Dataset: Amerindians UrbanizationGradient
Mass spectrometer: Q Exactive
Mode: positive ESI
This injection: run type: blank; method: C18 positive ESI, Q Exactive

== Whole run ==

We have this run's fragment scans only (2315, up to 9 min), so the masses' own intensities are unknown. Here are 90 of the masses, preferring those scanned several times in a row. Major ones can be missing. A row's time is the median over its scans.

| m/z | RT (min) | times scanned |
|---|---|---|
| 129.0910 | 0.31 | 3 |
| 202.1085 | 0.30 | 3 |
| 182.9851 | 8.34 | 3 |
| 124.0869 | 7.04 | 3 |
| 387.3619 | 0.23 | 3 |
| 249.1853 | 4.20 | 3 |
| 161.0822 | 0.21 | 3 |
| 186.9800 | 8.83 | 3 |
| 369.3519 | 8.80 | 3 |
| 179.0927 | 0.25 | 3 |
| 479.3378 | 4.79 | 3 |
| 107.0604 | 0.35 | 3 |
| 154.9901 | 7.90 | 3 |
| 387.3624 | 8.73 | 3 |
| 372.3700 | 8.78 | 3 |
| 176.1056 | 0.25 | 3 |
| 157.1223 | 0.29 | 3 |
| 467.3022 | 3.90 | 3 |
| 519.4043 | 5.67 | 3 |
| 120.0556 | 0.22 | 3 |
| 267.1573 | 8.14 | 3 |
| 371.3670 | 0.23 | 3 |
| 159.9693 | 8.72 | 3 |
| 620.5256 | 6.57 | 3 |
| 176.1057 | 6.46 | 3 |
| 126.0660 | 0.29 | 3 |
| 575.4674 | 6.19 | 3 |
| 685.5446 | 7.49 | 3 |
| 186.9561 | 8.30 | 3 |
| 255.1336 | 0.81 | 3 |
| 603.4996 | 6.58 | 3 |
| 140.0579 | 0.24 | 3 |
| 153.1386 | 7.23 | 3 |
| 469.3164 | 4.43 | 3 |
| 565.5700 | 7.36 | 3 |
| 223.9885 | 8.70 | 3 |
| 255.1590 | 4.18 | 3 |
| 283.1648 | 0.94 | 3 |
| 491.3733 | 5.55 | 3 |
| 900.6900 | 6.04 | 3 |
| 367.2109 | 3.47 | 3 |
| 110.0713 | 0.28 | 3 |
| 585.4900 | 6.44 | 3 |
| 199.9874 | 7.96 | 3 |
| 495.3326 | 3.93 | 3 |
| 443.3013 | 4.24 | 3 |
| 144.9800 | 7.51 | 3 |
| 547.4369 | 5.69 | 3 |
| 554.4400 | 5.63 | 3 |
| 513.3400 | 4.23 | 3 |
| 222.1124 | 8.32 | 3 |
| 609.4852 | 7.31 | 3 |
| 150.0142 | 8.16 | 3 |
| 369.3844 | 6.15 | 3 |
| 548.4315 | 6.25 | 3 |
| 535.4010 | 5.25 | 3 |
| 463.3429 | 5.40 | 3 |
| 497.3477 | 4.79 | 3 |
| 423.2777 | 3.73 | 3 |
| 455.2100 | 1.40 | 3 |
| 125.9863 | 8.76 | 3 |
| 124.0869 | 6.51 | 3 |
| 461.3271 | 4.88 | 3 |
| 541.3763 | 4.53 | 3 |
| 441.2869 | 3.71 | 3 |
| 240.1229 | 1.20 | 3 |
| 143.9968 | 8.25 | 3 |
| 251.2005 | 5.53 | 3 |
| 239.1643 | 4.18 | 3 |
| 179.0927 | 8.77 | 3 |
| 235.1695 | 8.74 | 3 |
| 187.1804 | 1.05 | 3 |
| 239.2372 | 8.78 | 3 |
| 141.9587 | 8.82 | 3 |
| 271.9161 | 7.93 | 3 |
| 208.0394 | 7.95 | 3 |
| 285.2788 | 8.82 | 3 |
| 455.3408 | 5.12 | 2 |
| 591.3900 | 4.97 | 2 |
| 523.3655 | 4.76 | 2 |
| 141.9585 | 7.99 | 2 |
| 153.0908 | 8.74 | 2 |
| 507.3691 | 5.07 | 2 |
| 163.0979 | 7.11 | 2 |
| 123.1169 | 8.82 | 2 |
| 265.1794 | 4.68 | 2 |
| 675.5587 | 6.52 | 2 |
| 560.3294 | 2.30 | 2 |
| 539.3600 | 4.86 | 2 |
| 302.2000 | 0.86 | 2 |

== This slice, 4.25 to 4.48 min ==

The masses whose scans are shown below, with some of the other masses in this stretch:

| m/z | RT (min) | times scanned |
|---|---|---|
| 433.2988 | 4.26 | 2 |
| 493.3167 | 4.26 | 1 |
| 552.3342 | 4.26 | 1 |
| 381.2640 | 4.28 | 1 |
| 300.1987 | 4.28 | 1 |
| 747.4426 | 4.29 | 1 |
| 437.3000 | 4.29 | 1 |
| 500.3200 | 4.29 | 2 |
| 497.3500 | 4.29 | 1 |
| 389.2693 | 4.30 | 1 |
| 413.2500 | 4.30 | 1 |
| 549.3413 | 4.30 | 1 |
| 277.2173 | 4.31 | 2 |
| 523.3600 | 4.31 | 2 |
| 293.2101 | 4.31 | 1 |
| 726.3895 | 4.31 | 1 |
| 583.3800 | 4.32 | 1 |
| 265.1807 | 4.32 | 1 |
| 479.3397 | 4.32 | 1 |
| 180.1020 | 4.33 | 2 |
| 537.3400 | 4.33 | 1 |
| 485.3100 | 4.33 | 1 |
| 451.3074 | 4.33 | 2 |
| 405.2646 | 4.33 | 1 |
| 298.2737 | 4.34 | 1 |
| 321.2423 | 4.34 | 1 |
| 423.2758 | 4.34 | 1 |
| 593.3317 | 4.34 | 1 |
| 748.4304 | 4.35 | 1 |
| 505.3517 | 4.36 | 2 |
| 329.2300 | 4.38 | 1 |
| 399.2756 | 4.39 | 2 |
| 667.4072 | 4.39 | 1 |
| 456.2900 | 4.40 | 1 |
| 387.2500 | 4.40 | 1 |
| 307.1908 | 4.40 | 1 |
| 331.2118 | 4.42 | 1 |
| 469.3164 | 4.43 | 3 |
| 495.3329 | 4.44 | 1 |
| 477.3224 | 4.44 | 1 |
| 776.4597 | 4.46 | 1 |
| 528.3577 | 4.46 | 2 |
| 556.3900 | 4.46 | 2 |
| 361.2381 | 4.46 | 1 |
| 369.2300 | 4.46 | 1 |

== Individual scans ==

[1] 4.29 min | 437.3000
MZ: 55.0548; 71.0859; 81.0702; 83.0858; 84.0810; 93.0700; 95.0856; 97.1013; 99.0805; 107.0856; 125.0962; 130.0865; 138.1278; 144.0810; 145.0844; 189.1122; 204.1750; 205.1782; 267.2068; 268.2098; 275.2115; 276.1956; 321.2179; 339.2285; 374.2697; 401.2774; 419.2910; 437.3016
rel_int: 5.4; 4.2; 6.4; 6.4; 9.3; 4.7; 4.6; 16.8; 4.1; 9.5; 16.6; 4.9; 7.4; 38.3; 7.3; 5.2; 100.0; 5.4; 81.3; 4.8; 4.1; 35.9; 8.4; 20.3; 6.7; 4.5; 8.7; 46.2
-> Tentative composition C24H41N2O5+. (p = 0.64).
Peak assignments: 437.3016 precursor | 419.2910 C24H39N2O4+ (H2O lost) | 374.2697 C23H36NO3+ (CH5NO2 lost) | 339.2285 C18H31N2O4+ (C6H10O lost) | 321.2179 C18H29N2O3+ | 276.1956 C17H26NO2+ | 275.2115 C17H27N2O+ | 267.2068 C15H27N2O2+ | 204.1750 C14H22N+ | 189.1122 C9H17O4+ | 144.0810 C10H10N+ | 138.1278 C9H16N+ | 130.0865 C6H12NO2+ | 125.0962 C8H13O+ | 107.0856 C8H11+ | 99.0805 C6H11O+ | 97.1013 C7H13+ | 95.0856 C7H11+ | 93.0700 C7H9+ | 84.0810 C5H10N+ | 83.0858 C6H11+ | 81.0702 C6H9+ | 71.0859 C5H11+ | 55.0548 C4H7+

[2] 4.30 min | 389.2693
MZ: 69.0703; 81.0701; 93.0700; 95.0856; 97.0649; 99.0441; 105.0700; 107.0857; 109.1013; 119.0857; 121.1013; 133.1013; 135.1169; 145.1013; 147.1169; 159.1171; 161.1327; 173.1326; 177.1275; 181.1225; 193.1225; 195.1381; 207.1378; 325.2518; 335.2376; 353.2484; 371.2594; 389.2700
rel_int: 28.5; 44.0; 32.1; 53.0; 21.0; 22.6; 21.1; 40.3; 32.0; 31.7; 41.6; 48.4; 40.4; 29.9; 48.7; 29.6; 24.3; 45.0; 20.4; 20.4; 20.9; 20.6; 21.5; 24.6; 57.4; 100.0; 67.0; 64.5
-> Ion formula C24H37O4+; adduct and structure open. (p = 1.00). Class: Steroids and steroid derivatives.
Peak assignments: 389.2700 precursor | 371.2594 C24H35O3+ (H2O lost) | 353.2484 C24H33O2+ (2 H2O lost) | 335.2376 C24H31O+ (3 H2O lost) | 325.2518 C23H33O+ (CH2O2 + H2O lost) | 207.1378 C13H19O2+ | 195.1381 C12H19O2+ | 193.1225 C12H17O2+ | 181.1225 C11H17O2+ | 177.1275 C12H17O+ | 173.1326 C13H17+ | 161.1327 C12H17+ | 159.1171 C12H15+ | 147.1169 C11H15+ | 145.1013 C11H13+ | 135.1169 C10H15+ | 119.0857 C9H11+ | 109.1013 C8H13+ | 107.0857 C8H11+ | 105.0700 C8H9+ | 99.0441 C5H7O2+ | 97.0649 C6H9O+ | 95.0856 C7H11+ | 93.0700 C7H9+ | 81.0701 C6H9+ | 69.0703 C5H9+

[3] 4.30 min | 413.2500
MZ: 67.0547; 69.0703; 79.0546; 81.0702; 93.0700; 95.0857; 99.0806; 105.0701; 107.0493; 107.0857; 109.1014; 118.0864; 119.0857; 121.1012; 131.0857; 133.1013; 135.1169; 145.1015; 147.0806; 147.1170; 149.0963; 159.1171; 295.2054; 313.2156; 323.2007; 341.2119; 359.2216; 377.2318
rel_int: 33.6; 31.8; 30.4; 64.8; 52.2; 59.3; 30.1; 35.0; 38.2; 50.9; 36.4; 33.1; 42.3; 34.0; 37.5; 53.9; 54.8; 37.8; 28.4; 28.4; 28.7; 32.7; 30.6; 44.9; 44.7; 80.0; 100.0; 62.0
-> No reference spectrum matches. Formula: undetermined. Fragments with one fitting formula: 159.1171 C12H15+, 147.1170 C11H15+, 145.1015 C11H13+, 135.1169 C10H15+, 131.0857 C10H11+, 119.0857 C9H11+, 118.0864 C5H12NO2+, 109.1014 C8H13+, 107.0857 C8H11+, 105.0701 C8H9+, 95.0857 C7H11+, 93.0700 C7H9+, 81.0702 C6H9+, 79.0546 C6H7+, 69.0703 C5H9+, 67.0547 C5H7+.

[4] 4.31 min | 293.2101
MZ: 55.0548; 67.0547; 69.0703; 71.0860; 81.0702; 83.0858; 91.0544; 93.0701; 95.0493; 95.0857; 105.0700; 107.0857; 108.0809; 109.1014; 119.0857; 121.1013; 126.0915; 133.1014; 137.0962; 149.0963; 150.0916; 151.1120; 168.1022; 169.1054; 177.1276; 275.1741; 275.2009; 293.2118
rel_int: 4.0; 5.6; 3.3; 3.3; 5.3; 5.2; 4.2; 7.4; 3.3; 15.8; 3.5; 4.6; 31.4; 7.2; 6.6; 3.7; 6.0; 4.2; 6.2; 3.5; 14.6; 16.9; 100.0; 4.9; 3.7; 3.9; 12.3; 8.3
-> Ion formula C18H29O3+; adduct and structure open. Some main peaks are unassigned, so the spectrum may be mixed.

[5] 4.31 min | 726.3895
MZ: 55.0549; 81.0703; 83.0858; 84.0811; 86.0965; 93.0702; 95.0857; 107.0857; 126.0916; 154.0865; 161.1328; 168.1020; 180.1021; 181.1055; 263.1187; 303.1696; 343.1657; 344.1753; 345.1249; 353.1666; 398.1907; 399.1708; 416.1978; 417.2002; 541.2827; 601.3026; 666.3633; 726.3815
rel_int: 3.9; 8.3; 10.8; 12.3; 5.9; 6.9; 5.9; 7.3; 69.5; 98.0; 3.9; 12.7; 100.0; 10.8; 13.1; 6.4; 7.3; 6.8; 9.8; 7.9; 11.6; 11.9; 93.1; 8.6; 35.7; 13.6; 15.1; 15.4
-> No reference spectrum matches. Formula: undetermined. Fragments with one fitting formula: 107.0857 C8H11+, 95.0857 C7H11+, 93.0702 C7H9+, 86.0965 C5H12N+, 84.0811 C5H10N+, 83.0858 C6H11+, 81.0703 C6H9+.

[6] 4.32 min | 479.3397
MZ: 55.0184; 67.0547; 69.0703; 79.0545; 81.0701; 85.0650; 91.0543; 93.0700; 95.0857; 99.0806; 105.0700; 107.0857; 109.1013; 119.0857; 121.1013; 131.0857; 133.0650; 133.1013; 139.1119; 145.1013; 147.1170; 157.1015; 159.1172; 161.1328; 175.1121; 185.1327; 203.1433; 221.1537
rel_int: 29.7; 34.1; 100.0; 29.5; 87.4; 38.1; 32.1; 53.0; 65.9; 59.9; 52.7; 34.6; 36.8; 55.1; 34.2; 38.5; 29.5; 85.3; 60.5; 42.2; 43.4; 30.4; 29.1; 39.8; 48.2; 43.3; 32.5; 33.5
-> Ion formula C28H47O6+; adduct and structure open. (p = 1.00). Class: Prenol lipids.
Peak assignments: 221.1537 C14H21O2+ | 203.1433 C14H19O+ | 185.1327 C14H17+ | 175.1121 C12H15O+ | 161.1328 C12H17+ | 159.1172 C12H15+ | 157.1015 C12H13+ | 147.1170 C11H15+ | 145.1013 C11H13+ | 139.1119 C9H15O+ | 133.0650 C9H9O+ | 131.0857 C10H11+ | 119.0857 C9H11+ | 109.1013 C8H13+ | 107.0857 C8H11+ | 105.0700 C8H9+ | 99.0806 C6H11O+ | 95.0857 C7H11+ | 93.0700 C7H9+ | 91.0543 C7H7+ | 85.0650 C5H9O+ | 81.0701 C6H9+ | 79.0545 C6H7+ | 69.0703 C5H9+ | 67.0547 C5H7+ | 55.0184 C3H3O+
Structure candidates for C28H46O6 [M+H]+, most likely first: CCC(O)C(C)C1OC1CC(C)(O)C=CC=C(C)C1OC(=O)CC(O)CCC(C)CC=CC1C: 5% | CCC(OC)C(C)C1OC1C(O)C(C)C=CC=C(C)C1OC(=O)CC(O)CCCCC=CC1C: 4% | C=CCOC(=O)CC1CCC(C)C(C(C)=CC=CC(C)CC2(C)OC2C(C)C(OC)C(C)O)O1: 3% | CCC(O)C(C)C1OC1CC(C)C=CC=C(C)C1OC(=O)CC(O)CCC(C)C(O)C=CC1C (in silico): 3% | none of these: 85%

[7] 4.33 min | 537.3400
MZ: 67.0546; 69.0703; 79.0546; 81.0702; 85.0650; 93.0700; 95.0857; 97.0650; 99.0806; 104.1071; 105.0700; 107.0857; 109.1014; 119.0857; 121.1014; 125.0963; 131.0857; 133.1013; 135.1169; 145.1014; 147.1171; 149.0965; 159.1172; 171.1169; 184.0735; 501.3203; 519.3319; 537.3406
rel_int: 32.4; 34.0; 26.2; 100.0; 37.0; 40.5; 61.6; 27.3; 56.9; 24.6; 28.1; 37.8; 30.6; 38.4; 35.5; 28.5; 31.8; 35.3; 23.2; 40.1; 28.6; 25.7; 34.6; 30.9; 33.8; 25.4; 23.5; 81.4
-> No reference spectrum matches. Candidate ion formulas, none certain: C25H49N2O10+ 0.14. Mass differences fit H2O to 519.3319, 2 H2O to 501.3203. Fragments with one fitting formula: 171.1169 C13H15+, 159.1172 C12H15+, 147.1171 C11H15+, 145.1014 C11H13+, 135.1169 C10H15+, 131.0857 C10H11+, 119.0857 C9H11+, 109.1014 C8H13+, 107.0857 C8H11+, 105.0700 C8H9+, 104.1071 C5H14NO+, 95.0857 C7H11+, 93.0700 C7H9+, 81.0702 C6H9+, 79.0546 C6H7+, 69.0703 C5H9+, 67.0546 C5H7+. Possible markers: 104.1071 (choline).

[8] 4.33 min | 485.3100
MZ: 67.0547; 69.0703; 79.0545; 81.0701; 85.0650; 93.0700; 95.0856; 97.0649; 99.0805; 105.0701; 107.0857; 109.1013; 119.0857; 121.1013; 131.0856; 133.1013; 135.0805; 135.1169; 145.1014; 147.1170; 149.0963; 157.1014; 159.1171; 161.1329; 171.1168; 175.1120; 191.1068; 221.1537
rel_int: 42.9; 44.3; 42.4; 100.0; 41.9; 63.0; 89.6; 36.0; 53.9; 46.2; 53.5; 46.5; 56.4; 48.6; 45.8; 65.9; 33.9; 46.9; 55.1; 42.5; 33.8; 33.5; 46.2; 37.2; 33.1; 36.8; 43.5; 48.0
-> C26H45O8+; most likely C26H44O8 as [M+H]+. No structure assigned. (p = 0.87).
Peak assignments: 221.1537 C14H21O2+ | 191.1068 C12H15O2+ | 175.1120 C12H15O+ | 171.1168 C13H15+ | 161.1329 C12H17+ | 159.1171 C12H15+ | 157.1014 C12H13+ | 149.0963 C10H13O+ | 147.1170 C11H15+ | 145.1014 C11H13+ | 135.1169 C10H15+ | 135.0805 C9H11O+ | 131.0856 C10H11+ | 119.0857 C9H11+ | 109.1013 C8H13+ | 107.0857 C8H11+ | 105.0701 C8H9+ | 99.0805 C6H11O+ | 97.0649 C6H9O+ | 95.0856 C7H11+ | 93.0700 C7H9+ | 85.0650 C5H9O+ | 81.0701 C6H9+ | 79.0545 C6H7+ | 69.0703 C5H9+ | 67.0547 C5H7+

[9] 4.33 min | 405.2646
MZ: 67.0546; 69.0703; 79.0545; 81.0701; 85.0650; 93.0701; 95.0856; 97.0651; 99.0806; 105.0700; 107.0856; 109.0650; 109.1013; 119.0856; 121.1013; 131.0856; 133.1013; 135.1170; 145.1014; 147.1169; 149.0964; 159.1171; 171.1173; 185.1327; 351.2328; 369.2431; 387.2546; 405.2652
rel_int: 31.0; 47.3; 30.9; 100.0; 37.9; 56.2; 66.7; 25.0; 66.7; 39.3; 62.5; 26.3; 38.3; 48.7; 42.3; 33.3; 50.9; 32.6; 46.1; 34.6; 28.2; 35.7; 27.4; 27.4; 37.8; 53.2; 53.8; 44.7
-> C24H37O5+; most likely C24H36O5 as [M+H]+. No structure assigned. (p = 0.80). Class: Steroids and steroid derivatives.
Peak assignments: 405.2652 precursor | 387.2546 C24H35O4+ (H2O lost) | 369.2431 C24H33O3+ (2 H2O lost) | 351.2328 C24H31O2+ (3 H2O lost) | 185.1327 C14H17+ | 171.1173 C13H15+ | 159.1171 C12H15+ | 149.0964 C10H13O+ | 147.1169 C11H15+ | 145.1014 C11H13+ | 135.1170 C10H15+ | 131.0856 C10H11+ | 119.0856 C9H11+ | 109.1013 C8H13+ | 109.0650 C7H9O+ | 107.0856 C8H11+ | 105.0700 C8H9+ | 99.0806 C6H11O+ | 97.0651 C6H9O+ | 95.0856 C7H11+ | 93.0701 C7H9+ | 85.0650 C5H9O+ | 81.0701 C6H9+ | 79.0545 C6H7+ | 69.0703 C5H9+ | 67.0546 C5H7+
Structure candidates for C24H36O5 [M+H]+, most likely first: 3alpha,11-Dihydroxy-12-oxo-5beta-chol-9(11)-en-24-oic Acid, CC(CCC(=O)O)C1CCC2C3CCC4CC(O)CCC4(C)C3=C(O)C(=O)C12C: 11% | 6,7-diketolithocholic acid, CC(CCC(=O)O)C1CCC2C3C(=O)C(=O)C4CC(O)CCC4(C)C3CCC12C: 5% | none of these: 84%

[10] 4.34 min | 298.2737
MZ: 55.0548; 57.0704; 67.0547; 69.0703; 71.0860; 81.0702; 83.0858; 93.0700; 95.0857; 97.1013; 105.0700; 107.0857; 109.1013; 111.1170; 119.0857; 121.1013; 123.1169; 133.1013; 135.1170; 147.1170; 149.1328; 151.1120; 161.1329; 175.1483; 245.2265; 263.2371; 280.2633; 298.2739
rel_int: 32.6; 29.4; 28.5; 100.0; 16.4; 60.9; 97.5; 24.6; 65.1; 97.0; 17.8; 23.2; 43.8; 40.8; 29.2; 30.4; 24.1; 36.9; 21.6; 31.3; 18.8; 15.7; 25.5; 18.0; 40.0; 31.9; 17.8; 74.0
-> Ion formula C18H36NO2+; adduct and structure open. (p = 1.00).
Peak assignments: 298.2739 precursor | 280.2633 C18H34NO+ (H2O lost) | 263.2371 C18H31O+ (H2O + NH3 lost) | 245.2265 C18H29+ (2 H2O + NH3 lost) | 161.1329 C12H17+ | 151.1120 C10H15O+ | 149.1328 C11H17+ | 147.1170 C11H15+ | 135.1170 C10H15+ | 123.1169 C9H15+ | 119.0857 C9H11+ | 111.1170 C8H15+ | 109.1013 C8H13+ | 107.0857 C8H11+ | 105.0700 C8H9+ | 97.1013 C7H13+ | 95.0857 C7H11+ | 93.0700 C7H9+ | 83.0858 C6H11+ | 81.0702 C6H9+ | 71.0860 C5H11+ | 69.0703 C5H9+ | 67.0547 C5H7+ | 57.0704 C4H9+ | 55.0548 C4H7+

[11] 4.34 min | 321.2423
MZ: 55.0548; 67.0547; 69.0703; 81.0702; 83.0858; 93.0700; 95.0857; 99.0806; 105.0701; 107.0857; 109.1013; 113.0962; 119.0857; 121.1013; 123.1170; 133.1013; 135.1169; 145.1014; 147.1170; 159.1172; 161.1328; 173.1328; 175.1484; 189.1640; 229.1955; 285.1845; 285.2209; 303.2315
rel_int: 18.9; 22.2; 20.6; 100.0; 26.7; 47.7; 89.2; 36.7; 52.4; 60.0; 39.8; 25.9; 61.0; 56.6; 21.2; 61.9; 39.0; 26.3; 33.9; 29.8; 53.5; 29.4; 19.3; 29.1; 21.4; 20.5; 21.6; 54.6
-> Ion formula C20H33O3+; adduct and structure open. (p = 1.00).
Peak assignments: 303.2315 C20H31O2+ (H2O lost) | 285.2209 C20H29O+ (2 H2O lost) | 229.1955 C17H25+ (C3H8O3 lost) | 189.1640 C14H21+ | 175.1484 C13H19+ | 173.1328 C13H17+ | 161.1328 C12H17+ | 159.1172 C12H15+ | 147.1170 C11H15+ | 145.1014 C11H13+ | 135.1169 C10H15+ | 123.1170 C9H15+ | 119.0857 C9H11+ | 113.0962 C7H13O+ | 109.1013 C8H13+ | 107.0857 C8H11+ | 105.0701 C8H9+ | 99.0806 C6H11O+ | 95.0857 C7H11+ | 93.0700 C7H9+ | 83.0858 C6H11+ | 81.0702 C6H9+ | 69.0703 C5H9+ | 67.0547 C5H7+ | 55.0548 C4H7+

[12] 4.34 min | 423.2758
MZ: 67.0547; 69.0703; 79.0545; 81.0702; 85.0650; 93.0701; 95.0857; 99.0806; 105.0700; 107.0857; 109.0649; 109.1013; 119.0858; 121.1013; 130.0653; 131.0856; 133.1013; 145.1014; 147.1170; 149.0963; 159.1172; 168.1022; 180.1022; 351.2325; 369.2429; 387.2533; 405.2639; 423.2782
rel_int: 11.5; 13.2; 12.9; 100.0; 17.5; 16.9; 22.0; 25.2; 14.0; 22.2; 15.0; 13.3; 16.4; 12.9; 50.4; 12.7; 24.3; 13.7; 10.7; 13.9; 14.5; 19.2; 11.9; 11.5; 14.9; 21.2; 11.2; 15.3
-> Ion formula C24H39O6+; adduct and structure open. (p = 1.00).
Peak assignments: 423.2782 precursor | 405.2639 C24H37O5+ (H2O lost) | 387.2533 C24H35O4+ (2 H2O lost) | 369.2429 C24H33O3+ (3 H2O lost) | 351.2325 C24H31O2+ | 159.1172 C12H15+ | 149.0963 C10H13O+ | 147.1170 C11H15+ | 145.1014 C11H13+ | 131.0856 C10H11+ | 119.0858 C9H11+ | 109.1013 C8H13+ | 109.0649 C7H9O+ | 107.0857 C8H11+ | 105.0700 C8H9+ | 99.0806 C6H11O+ | 95.0857 C7H11+ | 93.0701 C7H9+ | 85.0650 C5H9O+ | 81.0702 C6H9+ | 79.0545 C6H7+ | 69.0703 C5H9+ | 67.0547 C5H7+

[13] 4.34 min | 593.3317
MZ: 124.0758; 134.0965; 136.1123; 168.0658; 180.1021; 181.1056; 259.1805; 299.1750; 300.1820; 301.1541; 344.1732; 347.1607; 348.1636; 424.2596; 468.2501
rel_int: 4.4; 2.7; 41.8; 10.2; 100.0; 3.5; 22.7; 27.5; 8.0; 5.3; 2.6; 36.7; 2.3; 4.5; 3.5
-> [M+H]+ of C33H44N4O6; best candidate, uncertain: Urobilinogen, CCC1=C(C)C(Cc2[nH]c(Cc3[nH]c(CC4NC(=O)C(C)=C4CC)c(C)c3CCC(=O)O)c(CCC(=O)O)c2C)NC1=O. (p = 0.61). Class: Tetrapyrroles and derivatives.
Peak assignments: 424.2596 C25H34N3O3+ | 347.1607 C18H23N2O5+ | 301.1541 C17H21N2O3+ | 300.1820 C15H26NO5+ | 299.1750 C18H23N2O2+ | 259.1805 C16H23N2O+ | 180.1021 C10H14NO2+ | 168.0658 C8H10NO3+ | 136.1123 C9H14N+ | 124.0758 C7H10NO+
Structure candidates for C33H44N4O6 [M+H]+, most likely first: Urobilinogen, CCC1=C(C)C(Cc2[nH]c(Cc3[nH]c(CC4NC(=O)C(C)=C4CC)c(C)c3CCC(=O)O)c(CCC(=O)O)c2C)NC1=O: 61% | CCC1=C(C)C(Cc2[nH]c(Cc3[nH]c(CC4NC(=O)C(CC)=C4C)c(C)c3CCC(=O)O)c(CCC(=O)O)c2C)NC1=O: 8% | none of these: 31%

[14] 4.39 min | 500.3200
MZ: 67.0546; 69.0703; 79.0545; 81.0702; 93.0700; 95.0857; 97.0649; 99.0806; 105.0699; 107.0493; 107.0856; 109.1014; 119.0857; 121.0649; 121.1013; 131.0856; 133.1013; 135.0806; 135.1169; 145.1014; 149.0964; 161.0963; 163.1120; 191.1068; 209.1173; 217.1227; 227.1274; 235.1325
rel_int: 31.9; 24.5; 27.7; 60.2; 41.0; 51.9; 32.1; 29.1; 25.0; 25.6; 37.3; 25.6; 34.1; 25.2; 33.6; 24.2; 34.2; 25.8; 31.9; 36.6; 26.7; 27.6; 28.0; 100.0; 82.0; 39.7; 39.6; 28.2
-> Tentative composition C26H46NO8+. (p = 0.87).
Peak assignments: 235.1325 C14H19O3+ | 227.1274 C12H19O4+ | 217.1227 C14H17O2+ | 209.1173 C12H17O3+ | 191.1068 C12H15O2+ | 163.1120 C11H15O+ | 161.0963 C11H13O+ | 149.0964 C10H13O+ | 145.1014 C11H13+ | 135.1169 C10H15+ | 135.0806 C9H11O+ | 131.0856 C10H11+ | 121.0649 C8H9O+ | 119.0857 C9H11+ | 109.1014 C8H13+ | 107.0856 C8H11+ | 107.0493 C7H7O+ | 105.0699 C8H9+ | 99.0806 C6H11O+ | 97.0649 C6H9O+ | 95.0857 C7H11+ | 93.0700 C7H9+ | 81.0702 C6H9+ | 79.0545 C6H7+ | 69.0703 C5H9+ | 67.0546 C5H7+

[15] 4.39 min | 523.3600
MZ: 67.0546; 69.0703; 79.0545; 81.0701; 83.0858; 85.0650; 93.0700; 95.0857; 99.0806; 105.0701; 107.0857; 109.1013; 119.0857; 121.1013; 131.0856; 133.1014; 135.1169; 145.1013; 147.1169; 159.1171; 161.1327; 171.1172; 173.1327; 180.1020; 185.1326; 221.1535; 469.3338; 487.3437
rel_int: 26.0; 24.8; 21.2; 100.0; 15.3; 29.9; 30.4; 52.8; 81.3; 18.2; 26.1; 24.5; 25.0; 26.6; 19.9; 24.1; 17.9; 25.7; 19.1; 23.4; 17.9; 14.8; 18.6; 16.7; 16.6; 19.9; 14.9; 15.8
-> Ion C30H51O7+; neutral C30H50O7, RDBE 6; structure open.
Peak assignments: 487.3437 C30H47O5+ (2 H2O lost) | 469.3338 C30H45O4+ (3 H2O lost) | 221.1535 C14H21O2+ | 185.1326 C14H17+ | 173.1327 C13H17+ | 171.1172 C13H15+ | 161.1327 C12H17+ | 159.1171 C12H15+ | 147.1169 C11H15+ | 145.1013 C11H13+ | 135.1169 C10H15+ | 131.0856 C10H11+ | 119.0857 C9H11+ | 109.1013 C8H13+ | 107.0857 C8H11+ | 105.0701 C8H9+ | 99.0806 C6H11O+ | 95.0857 C7H11+ | 93.0700 C7H9+ | 85.0650 C5H9O+ | 83.0858 C6H11+ | 81.0701 C6H9+ | 79.0545 C6H7+ | 69.0703 C5H9+ | 67.0546 C5H7+

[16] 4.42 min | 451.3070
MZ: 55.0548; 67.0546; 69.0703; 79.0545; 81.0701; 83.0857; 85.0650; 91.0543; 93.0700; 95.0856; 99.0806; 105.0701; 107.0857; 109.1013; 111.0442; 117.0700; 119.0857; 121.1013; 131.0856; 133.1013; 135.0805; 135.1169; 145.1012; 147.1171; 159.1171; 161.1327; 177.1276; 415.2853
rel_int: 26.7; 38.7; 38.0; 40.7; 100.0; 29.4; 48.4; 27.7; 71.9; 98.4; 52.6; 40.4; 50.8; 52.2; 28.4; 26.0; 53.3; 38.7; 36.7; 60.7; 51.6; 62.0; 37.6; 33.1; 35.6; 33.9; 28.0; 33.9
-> C26H43O6+; most likely C26H42O6 as [M+H]+. No structure assigned. (p = 0.71).
Peak assignments: 415.2853 C26H39O4+ (2 H2O lost) | 177.1276 C12H17O+ | 161.1327 C12H17+ | 159.1171 C12H15+ | 147.1171 C11H15+ | 145.1012 C11H13+ | 135.1169 C10H15+ | 135.0805 C9H11O+ | 131.0856 C10H11+ | 119.0857 C9H11+ | 117.0700 C9H9+ | 111.0442 C6H7O2+ | 109.1013 C8H13+ | 107.0857 C8H11+ | 105.0701 C8H9+ | 99.0806 C6H11O+ | 95.0856 C7H11+ | 93.0700 C7H9+ | 91.0543 C7H7+ | 85.0650 C5H9O+ | 83.0857 C6H11+ | 81.0701 C6H9+ | 79.0545 C6H7+ | 69.0703 C5H9+ | 67.0546 C5H7+ | 55.0548 C4H7+

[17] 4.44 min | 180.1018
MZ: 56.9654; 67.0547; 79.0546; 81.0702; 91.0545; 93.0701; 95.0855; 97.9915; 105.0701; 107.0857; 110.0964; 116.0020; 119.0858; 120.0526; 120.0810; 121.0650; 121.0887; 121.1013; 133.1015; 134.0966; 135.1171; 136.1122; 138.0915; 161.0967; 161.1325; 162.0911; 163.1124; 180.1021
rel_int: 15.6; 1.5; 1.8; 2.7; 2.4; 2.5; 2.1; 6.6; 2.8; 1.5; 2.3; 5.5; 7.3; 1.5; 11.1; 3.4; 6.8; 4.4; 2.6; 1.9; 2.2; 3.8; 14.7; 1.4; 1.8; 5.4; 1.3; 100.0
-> Ion formula C10H14NO2+; adduct and structure open. (p = 0.99).
Peak assignments: 180.1021 precursor | 162.0911 C10H12NO+ (H2O lost) | 138.0915 C8H12NO+ (C2H2O lost) | 136.1122 C9H14N+ (CO2 lost) | 134.0966 C9H12N+ (CH2O2 lost) | 121.0650 C8H9O+ (C2H5NO lost) | 120.0810 C8H10N+ (C2H4O2 lost) | 119.0858 C9H11+ (CH3NO2 lost) | 110.0964 C7H12N+ (C3H2O2 lost) | 107.0857 C8H11+ (C2H3NO2 lost) | 105.0701 C8H9+ (C2H5NO2 lost) | 95.0855 C7H11+ (C3H3NO2 lost) | 93.0701 C7H9+ (C3H5NO2 lost) | 91.0545 C7H7+ (C3H7NO2 lost) | 81.0702 C6H9+ (C4H5NO2 lost) | 79.0546 C6H7+ | 67.0547 C5H7+

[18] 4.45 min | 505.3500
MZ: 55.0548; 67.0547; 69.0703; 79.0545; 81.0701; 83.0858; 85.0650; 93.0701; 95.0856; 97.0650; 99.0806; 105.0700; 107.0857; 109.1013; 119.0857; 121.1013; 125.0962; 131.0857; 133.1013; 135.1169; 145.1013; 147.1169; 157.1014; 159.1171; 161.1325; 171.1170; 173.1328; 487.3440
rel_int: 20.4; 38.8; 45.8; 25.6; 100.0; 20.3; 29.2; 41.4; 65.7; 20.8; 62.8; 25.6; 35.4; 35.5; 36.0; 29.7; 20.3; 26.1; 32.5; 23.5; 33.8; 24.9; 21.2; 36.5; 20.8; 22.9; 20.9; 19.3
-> Level 3: related to the [M+H]+ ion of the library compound, CC(C(O)C=CC(C)(C)O)C1CCC2(C)C3C(=O)C=C4C(CCC(O)C4(C)C)C3(C)CCC12C, with +O2 (+31.9898 Da). So [M+H]+ of C30H48O6. Treat the relationship as a lead only.
Peak assignments: 173.1328 C13H17+ | 171.1170 C13H15+ | 161.1325 C12H17+ | 159.1171 C12H15+ | 157.1014 C12H13+ | 147.1169 C11H15+ | 145.1013 C11H13+ | 135.1169 C10H15+ | 131.0857 C10H11+ | 119.0857 C9H11+ | 109.1013 C8H13+ | 107.0857 C8H11+ | 105.0700 C8H9+ | 97.0650 C6H9O+ | 95.0856 C7H11+ | 93.0701 C7H9+ | 83.0858 C6H11+ | 81.0701 C6H9+ | 79.0545 C6H7+ | 69.0703 C5H9+ | 67.0547 C5H7+ | 55.0548 C4H7+

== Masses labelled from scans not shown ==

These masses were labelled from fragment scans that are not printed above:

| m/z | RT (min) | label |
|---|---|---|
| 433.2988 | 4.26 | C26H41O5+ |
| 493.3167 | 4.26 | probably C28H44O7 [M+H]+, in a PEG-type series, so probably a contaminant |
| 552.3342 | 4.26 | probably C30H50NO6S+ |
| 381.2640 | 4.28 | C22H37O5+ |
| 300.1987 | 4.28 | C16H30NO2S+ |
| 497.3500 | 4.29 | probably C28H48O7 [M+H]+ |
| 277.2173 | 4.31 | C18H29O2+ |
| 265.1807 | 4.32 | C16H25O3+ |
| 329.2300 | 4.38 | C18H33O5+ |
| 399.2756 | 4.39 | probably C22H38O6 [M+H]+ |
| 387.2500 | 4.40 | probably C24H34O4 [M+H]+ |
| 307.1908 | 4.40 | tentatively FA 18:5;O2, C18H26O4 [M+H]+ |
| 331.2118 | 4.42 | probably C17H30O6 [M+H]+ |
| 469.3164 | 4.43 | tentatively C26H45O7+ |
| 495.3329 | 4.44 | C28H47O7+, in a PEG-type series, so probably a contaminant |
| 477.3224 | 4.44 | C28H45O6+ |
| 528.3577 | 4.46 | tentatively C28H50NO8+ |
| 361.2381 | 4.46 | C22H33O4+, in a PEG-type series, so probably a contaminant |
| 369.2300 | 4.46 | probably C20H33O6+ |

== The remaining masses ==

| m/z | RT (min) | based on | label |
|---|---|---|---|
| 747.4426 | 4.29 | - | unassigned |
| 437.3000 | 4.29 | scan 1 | tentatively C24H41N2O5+ |
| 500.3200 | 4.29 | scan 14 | tentatively C26H46NO8+ |
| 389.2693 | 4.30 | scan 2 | C24H37O4+ |
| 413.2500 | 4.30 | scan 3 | unassigned |
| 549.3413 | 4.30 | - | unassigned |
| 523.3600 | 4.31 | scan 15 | C30H51O7+ |
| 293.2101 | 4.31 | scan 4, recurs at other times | probably C18H29O3+ (the spectrum may be mixed) (perhaps background, or a peak's tail) |
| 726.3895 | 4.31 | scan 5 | unassigned |
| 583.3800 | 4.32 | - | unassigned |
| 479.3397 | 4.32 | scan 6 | C28H47O6+ |
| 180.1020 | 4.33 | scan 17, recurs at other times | C10H14NO2+ (perhaps background, or a peak's tail) |
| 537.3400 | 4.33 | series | probably an ethoxylated polymer, in a series with steps of C2H4O |
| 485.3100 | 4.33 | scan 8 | probably C26H44O8 [M+H]+ |
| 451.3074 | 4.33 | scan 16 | probably C26H42O6 [M+H]+, in a PEG-type series, so probably a contaminant |
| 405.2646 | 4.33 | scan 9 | probably C24H36O5 [M+H]+, in a PEG-type series, so probably a contaminant |
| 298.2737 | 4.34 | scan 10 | C18H36NO2+ |
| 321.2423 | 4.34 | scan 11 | C20H33O3+ |
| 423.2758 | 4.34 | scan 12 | C24H39O6+ |
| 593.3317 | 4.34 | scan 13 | tentatively Urobilinogen, C33H44N4O6 [M+H]+ |
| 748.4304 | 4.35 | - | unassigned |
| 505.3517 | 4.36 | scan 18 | probably C30H48O6 [M+H]+ |
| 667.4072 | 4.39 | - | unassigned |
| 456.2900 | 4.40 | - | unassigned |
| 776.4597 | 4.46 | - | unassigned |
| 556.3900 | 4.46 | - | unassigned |